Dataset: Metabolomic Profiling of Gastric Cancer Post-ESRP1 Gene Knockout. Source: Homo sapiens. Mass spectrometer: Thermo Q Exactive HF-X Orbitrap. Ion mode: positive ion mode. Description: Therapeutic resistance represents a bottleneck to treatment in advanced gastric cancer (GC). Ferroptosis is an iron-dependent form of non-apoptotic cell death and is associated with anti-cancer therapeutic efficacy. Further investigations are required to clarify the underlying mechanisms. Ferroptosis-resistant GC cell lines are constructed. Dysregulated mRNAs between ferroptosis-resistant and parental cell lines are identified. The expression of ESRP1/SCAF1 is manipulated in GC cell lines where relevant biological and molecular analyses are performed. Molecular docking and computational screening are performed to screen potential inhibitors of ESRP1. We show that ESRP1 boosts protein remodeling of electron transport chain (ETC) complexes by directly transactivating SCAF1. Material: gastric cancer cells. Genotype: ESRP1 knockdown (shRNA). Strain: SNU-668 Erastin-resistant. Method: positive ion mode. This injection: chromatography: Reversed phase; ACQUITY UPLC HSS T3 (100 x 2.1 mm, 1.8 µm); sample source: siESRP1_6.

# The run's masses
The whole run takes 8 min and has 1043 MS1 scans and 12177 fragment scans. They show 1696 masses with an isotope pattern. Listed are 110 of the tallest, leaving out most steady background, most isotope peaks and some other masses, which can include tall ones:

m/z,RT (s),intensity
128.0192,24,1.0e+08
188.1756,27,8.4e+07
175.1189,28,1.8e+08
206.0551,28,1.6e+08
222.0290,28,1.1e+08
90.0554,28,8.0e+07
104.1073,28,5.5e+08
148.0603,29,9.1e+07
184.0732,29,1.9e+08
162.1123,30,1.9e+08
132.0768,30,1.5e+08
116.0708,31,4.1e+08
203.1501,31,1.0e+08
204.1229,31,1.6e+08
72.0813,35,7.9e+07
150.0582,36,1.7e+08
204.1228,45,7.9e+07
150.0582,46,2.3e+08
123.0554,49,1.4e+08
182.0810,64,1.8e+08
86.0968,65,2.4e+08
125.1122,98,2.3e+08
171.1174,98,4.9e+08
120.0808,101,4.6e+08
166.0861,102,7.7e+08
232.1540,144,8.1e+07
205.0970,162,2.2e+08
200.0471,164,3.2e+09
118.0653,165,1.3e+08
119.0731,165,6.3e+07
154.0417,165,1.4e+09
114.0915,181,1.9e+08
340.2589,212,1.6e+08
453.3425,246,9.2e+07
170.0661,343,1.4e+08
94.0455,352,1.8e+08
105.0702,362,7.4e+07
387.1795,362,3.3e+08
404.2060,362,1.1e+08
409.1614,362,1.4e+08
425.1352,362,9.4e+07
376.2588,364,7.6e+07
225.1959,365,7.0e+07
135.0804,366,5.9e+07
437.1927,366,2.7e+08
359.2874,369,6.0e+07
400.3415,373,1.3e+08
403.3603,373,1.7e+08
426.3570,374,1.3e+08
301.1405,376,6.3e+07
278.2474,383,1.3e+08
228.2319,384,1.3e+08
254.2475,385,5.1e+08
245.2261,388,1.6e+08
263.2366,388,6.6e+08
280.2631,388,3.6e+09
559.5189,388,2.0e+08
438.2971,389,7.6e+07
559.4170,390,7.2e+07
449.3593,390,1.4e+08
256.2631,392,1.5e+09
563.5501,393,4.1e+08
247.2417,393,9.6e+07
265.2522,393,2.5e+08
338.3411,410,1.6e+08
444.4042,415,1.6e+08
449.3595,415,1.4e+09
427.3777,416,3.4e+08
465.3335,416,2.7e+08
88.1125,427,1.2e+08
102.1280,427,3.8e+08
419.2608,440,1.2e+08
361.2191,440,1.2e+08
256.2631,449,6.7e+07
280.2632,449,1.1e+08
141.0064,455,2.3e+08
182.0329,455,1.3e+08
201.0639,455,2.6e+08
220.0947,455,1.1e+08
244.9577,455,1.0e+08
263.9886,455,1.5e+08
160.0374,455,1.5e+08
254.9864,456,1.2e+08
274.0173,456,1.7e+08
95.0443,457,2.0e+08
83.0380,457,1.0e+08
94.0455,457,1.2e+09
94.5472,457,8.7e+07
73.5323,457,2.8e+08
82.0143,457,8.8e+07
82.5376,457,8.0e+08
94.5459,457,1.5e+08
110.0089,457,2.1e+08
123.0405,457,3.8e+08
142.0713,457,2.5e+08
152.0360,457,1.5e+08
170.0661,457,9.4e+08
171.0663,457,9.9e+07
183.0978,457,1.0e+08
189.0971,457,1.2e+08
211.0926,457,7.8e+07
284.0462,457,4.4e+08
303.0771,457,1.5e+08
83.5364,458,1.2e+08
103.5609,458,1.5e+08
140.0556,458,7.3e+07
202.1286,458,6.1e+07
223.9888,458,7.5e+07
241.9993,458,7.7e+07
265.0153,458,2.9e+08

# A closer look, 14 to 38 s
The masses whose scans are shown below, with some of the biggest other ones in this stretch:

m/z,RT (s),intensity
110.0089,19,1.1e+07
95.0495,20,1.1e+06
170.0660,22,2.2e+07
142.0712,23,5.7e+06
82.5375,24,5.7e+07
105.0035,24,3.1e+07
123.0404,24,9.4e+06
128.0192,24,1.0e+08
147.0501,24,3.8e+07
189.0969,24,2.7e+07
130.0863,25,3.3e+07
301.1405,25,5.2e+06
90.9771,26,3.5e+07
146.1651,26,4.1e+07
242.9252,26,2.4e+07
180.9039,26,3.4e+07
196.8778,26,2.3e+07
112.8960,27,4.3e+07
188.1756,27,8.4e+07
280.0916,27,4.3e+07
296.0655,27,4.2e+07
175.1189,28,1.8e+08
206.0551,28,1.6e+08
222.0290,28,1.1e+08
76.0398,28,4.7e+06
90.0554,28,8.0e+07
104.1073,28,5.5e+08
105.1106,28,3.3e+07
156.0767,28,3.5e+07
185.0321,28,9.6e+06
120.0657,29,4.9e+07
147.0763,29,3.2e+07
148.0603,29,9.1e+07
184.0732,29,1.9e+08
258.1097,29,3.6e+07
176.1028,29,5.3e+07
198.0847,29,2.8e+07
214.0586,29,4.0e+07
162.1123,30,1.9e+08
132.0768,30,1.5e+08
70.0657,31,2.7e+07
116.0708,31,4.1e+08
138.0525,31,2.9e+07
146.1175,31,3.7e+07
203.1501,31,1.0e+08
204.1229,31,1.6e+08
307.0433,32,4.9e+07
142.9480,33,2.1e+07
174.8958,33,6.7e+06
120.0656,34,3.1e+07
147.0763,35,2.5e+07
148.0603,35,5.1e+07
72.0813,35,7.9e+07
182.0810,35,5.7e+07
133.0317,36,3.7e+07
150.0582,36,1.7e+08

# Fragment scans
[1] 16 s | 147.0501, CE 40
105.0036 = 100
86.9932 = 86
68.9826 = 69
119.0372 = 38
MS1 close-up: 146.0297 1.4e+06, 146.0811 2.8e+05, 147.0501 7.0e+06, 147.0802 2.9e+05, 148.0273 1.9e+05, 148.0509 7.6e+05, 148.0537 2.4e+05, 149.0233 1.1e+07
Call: Probably not a sample metabolite as such: magnesium adduct ion, MgC4H11O4+. (p = 0.60)

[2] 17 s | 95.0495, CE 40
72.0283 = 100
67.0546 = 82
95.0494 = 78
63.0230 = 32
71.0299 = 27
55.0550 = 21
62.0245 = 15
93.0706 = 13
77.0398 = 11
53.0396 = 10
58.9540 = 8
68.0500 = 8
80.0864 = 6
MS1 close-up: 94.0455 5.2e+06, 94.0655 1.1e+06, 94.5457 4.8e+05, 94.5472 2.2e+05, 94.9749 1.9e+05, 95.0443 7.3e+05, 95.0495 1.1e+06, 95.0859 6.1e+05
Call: Losses from the precursor: CO to 67.0546, CH4O to 63.0230. Small ions: 67.0546 C5H7+, 63.0230 C5H3+. The spectrum may be mixed.

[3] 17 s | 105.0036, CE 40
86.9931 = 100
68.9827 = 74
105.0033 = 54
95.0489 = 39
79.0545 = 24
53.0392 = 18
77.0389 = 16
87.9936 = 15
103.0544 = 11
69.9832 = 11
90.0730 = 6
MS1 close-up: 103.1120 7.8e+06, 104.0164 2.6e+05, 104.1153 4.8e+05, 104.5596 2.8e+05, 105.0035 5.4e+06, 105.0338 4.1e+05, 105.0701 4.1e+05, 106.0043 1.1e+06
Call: Losses from the precursor: H2O to 86.9931, 2 H2O to 68.9827.

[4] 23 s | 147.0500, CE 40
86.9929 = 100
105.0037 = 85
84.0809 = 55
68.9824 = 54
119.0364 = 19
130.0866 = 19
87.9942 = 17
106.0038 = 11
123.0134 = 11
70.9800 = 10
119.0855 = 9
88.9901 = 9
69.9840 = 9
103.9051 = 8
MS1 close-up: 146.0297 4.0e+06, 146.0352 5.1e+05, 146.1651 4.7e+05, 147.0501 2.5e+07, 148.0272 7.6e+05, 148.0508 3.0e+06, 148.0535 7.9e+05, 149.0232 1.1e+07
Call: Probably not a sample metabolite as such: magnesium adduct ion, MgC4H11O4+. (p = 0.54)

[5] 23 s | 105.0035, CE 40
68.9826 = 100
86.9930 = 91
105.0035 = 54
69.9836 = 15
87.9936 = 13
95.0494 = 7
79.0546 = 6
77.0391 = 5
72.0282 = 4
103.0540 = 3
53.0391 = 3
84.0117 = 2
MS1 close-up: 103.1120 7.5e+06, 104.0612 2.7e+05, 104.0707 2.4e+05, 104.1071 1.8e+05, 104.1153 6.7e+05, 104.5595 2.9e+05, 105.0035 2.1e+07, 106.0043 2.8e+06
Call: Losses from the precursor: H2O to 86.9930, 2 H2O to 68.9826.

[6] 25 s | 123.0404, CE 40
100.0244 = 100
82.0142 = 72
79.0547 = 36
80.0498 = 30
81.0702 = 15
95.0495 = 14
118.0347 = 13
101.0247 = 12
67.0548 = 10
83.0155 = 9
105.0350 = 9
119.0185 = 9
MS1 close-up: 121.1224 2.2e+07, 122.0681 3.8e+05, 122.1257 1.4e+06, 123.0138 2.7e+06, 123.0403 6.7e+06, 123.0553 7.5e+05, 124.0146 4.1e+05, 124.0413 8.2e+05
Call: Probably not a sample metabolite as such: magnesium adduct ion, MgC4H7N2O+. (p = 0.75)

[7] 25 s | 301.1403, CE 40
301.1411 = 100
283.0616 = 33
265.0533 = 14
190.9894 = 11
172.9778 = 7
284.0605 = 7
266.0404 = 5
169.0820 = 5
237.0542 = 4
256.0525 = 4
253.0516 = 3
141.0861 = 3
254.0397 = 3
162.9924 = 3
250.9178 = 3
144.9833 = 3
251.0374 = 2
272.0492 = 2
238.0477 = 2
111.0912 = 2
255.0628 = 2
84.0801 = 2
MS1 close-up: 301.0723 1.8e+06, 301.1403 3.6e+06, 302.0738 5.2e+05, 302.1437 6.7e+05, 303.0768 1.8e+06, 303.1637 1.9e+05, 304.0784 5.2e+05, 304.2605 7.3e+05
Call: The ion is C16H22NaO4+. This ion alone may not settle the call.

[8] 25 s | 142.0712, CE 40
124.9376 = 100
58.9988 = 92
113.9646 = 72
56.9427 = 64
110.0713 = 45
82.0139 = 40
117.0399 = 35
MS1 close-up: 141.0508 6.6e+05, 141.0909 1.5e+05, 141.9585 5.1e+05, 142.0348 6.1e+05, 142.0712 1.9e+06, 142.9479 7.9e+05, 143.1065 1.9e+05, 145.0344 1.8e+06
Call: Likely inorganic or metal-containing ion. This scan alone may not settle the call. (p = 0.78)

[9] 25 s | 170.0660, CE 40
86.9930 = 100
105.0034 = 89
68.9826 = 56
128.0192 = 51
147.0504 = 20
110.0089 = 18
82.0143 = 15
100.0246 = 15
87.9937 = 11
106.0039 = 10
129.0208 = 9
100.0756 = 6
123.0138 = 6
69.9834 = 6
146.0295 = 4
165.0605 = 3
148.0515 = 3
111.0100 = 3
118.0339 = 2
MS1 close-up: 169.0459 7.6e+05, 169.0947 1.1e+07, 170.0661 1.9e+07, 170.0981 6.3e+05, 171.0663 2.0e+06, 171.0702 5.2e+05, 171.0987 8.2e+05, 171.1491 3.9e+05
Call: Probably not a sample metabolite as such: magnesium adduct ion, MgC6H12NO3+. (p = 0.86)

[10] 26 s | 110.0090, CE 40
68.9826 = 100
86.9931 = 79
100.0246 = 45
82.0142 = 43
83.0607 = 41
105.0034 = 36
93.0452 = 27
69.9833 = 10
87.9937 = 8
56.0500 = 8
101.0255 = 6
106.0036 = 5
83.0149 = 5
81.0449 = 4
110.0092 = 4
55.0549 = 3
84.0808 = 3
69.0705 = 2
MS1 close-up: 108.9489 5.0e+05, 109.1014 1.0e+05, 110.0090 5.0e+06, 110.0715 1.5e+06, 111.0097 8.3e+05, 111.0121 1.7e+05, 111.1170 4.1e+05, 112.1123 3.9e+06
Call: Probably not a sample metabolite as such: magnesium adduct ion, MgC3H4NO2+. (p = 0.80)

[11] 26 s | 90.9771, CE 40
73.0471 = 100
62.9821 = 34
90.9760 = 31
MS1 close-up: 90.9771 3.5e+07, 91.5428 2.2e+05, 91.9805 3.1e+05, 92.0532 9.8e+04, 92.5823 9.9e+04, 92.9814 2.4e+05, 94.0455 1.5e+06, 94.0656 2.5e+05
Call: Likely salt cluster ion. This scan alone may not settle the call. (p = 0.93)

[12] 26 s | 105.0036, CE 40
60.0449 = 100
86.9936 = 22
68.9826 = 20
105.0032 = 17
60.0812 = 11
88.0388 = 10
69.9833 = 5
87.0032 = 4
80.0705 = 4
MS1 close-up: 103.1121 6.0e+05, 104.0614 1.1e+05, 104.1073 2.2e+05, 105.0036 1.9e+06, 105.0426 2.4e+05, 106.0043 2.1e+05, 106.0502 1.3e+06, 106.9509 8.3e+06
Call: Losses from the precursor: H2O to 86.9936, 2 H2O to 68.9826.

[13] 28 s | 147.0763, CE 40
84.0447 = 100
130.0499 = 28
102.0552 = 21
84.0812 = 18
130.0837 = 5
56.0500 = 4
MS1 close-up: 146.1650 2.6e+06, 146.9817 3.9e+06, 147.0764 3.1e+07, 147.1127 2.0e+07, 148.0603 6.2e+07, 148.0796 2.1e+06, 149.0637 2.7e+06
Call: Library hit: Glutamine; C5H10N2O3; [M+H]+; N=C(O)CCC(N)C(=O)O.
Peak assignments: m/z 56.0500 C3H6N+ (C2H5NO3 lost) | m/z 84.0447 C4H6NO+ (CH5NO2 lost) | m/z 102.0552 C4H8NO2+ (CH3NO lost) | m/z 130.0499 C5H8NO3+ (NH3 lost)

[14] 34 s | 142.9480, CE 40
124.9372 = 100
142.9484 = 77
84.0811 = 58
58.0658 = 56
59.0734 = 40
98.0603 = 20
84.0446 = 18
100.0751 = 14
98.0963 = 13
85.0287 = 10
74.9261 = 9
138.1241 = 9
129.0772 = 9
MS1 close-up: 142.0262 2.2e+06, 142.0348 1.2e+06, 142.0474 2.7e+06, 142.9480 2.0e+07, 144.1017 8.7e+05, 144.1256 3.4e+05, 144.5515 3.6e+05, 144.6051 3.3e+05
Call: Losses from the precursor: H2O to 124.9372.

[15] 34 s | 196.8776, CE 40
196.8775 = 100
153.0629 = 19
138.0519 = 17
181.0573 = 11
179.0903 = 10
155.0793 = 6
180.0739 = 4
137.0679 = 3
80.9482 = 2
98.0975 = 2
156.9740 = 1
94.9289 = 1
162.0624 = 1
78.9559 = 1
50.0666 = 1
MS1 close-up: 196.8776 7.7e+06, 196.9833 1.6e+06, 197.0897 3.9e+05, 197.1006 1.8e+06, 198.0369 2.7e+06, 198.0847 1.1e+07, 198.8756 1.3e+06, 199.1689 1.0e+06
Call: Likely inorganic or metal-containing ion. This scan alone may not settle the call. (p = 0.78)

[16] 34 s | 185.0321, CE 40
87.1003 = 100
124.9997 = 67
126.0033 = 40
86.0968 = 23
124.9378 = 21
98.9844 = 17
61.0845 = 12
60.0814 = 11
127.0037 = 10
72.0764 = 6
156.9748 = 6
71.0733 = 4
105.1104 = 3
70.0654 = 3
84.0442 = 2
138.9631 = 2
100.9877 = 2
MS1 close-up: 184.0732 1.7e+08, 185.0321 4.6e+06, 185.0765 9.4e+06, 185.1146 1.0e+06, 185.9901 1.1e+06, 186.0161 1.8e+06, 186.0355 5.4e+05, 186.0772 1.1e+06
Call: Comes out with scan 13, and together they fit one molecule, C5H10N2O3, as [M+H]+ there and [M+K]+ here. So this ion is probably C5H10KN2O3+.

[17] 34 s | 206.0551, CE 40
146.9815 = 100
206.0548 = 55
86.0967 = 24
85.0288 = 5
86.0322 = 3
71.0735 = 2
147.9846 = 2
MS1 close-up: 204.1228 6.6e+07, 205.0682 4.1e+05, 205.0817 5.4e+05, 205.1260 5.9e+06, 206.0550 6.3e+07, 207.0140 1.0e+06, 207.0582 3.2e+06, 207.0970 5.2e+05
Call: Likely Phosphocholine, C[N+](C)(C)CCOP(=O)([O-])O (C5H14NO4P, [M+Na]+). (p = 0.90).
Candidates for C5H14NO4P [M+Na]+, with the chance of each: Phosphocholine, C[N+](C)(C)CCOP(=O)([O-])O: 0.90 | not listed: 0.10
Peak assignments: m/z 86.0967 C5H12N+ | m/z 146.9815 C2H5NaO4P+ (C3H9N lost) | m/z 206.0548 C5H14NNaO4P+ precursor

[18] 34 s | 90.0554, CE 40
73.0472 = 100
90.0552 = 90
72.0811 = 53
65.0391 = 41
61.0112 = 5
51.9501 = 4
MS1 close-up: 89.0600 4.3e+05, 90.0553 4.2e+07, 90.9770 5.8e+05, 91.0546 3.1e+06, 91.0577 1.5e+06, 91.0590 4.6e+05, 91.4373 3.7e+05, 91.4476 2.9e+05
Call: Likely siloxane background ion. (p = 0.95)

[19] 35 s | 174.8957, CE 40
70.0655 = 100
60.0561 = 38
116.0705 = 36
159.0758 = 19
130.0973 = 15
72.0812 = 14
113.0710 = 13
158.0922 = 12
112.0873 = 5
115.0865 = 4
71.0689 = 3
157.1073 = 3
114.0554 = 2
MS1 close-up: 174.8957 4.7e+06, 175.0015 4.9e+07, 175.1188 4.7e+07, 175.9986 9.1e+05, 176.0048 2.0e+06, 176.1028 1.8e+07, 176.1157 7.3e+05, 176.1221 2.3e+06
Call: No annotation. The spectrum may be mixed.

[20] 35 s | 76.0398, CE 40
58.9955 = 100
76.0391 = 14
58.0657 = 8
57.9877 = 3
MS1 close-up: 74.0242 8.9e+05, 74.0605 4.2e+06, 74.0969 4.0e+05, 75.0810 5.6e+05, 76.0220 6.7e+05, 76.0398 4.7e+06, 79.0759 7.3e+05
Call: Ion formula probably C2H6NO2+. Some main peaks are unassigned, so the spectrum may be mixed.

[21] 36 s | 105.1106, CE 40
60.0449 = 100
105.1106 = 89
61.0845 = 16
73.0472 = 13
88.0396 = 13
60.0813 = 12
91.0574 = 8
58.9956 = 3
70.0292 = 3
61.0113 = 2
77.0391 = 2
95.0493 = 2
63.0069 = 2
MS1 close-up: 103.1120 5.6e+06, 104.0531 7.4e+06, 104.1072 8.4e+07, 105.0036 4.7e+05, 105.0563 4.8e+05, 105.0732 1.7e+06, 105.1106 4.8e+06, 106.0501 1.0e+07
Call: Likely Choline, C[N+](C)(C)CCO (C5H14NO, [M]+). What was isolated is the M+1 isotope of that ion. (p = 0.83)

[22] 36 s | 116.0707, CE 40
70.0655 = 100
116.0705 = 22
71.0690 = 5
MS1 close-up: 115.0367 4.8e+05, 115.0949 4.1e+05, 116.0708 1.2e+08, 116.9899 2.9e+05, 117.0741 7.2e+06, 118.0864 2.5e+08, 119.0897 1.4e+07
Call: The ion is C5H10NO2+. (p = 1.00). Class: Carboxylic acids and derivatives. May be an in-source fragment.
Peak assignments: m/z 70.0655 C4H8N+ (CH2O2 lost) | m/z 116.0705 C5H10NO2+ precursor

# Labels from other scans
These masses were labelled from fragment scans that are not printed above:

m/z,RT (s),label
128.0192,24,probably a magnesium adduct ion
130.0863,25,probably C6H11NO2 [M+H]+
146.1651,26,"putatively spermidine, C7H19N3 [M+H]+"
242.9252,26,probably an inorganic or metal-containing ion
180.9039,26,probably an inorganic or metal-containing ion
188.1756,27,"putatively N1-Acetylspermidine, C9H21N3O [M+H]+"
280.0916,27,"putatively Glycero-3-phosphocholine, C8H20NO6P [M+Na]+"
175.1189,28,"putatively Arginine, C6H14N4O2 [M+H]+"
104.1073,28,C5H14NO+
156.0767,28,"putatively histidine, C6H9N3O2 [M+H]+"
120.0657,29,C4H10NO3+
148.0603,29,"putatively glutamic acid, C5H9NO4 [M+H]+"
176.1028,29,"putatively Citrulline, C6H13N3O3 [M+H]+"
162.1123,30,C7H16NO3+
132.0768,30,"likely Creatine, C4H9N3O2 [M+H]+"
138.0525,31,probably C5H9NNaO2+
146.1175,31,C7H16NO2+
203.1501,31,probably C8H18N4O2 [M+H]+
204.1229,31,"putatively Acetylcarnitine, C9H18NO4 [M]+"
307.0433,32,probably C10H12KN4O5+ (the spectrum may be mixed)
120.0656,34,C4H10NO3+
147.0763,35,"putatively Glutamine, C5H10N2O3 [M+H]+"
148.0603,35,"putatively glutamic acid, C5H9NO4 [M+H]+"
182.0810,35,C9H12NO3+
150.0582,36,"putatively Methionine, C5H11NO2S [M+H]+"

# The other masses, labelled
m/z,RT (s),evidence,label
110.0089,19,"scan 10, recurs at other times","probably a magnesium adduct ion (perhaps background, or a peak's tail)"
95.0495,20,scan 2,unlabelled
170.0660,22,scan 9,probably a magnesium adduct ion
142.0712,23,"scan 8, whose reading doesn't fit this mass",unlabelled
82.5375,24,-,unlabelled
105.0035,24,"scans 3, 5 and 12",unlabelled
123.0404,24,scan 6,probably a magnesium adduct ion
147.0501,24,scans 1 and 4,probably a magnesium adduct ion
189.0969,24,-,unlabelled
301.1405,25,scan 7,probably C16H22NaO4+
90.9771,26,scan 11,probably a salt cluster ion
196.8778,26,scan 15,probably an inorganic or metal-containing ion
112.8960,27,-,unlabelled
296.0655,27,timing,probably [M+K]+ of the molecule that gives 280.0916 (putatively Glycero-3-phosphocholine)
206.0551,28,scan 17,"likely Phosphocholine, C5H14NO4P [M+Na]+"
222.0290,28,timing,probably [M+K]+ of the molecule that gives 206.0551 (likely Phosphocholine)
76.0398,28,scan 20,tentatively C2H6NO2+ (the spectrum may be mixed)
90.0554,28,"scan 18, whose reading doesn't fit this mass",unlabelled
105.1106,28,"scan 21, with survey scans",probably an isotope peak of 104.1073
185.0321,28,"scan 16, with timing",probably [M+K]+ of the molecule that gives 147.0763 (putatively Glutamine)
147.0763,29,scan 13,"putatively Glutamine, C5H10N2O3 [M+H]+"
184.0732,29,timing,probably [M+H]+ of the molecule that gives 206.0551 (likely Phosphocholine)
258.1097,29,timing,probably [M+H]+ of the molecule that gives 280.0916 (putatively Glycero-3-phosphocholine)
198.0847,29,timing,probably [M+Na]+ of the molecule that gives 176.1028 (putatively Citrulline)
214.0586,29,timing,probably [M+K]+ of the molecule that gives 176.1028 (putatively Citrulline)
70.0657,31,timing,probably an in-source fragment of the molecule that gives 116.0708 (C5H10NO2+)
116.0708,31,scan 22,C5H10NO2+
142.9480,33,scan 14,unlabelled
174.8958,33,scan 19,unlabelled
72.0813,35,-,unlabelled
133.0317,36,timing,probably [M+H-NH3]+ of the molecule that gives 150.0582 (putatively Methionine)

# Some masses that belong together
- At 27 s, 3 masses probably come from one molecule, putatively Glycero-3-phosphocholine (C8H20NO6P): 280.0916 [M+Na]+, 258.1097 [M+H]+ and 296.0655 [M+K]+.
- At 28 s, 3 masses probably come from one molecule, likely Phosphocholine (C5H14NO4P): 206.0551 [M+Na]+, 184.0732 [M+H]+ and 222.0290 [M+K]+.
- At 29 s, 2 masses probably come from one molecule, putatively Glutamine (C5H10N2O3): 147.0763 [M+H]+ and 185.0321 [M+K]+.
- At 29 s, 3 masses probably come from one molecule, putatively Citrulline (C6H13N3O3): 176.1028 [M+H]+, 198.0847 [M+Na]+ and 214.0586 [M+K]+.
- At 36 s, 2 masses probably come from one molecule, putatively Methionine (C5H11NO2S): 150.0582 [M+H]+ and 133.0317 [M+H-NH3]+.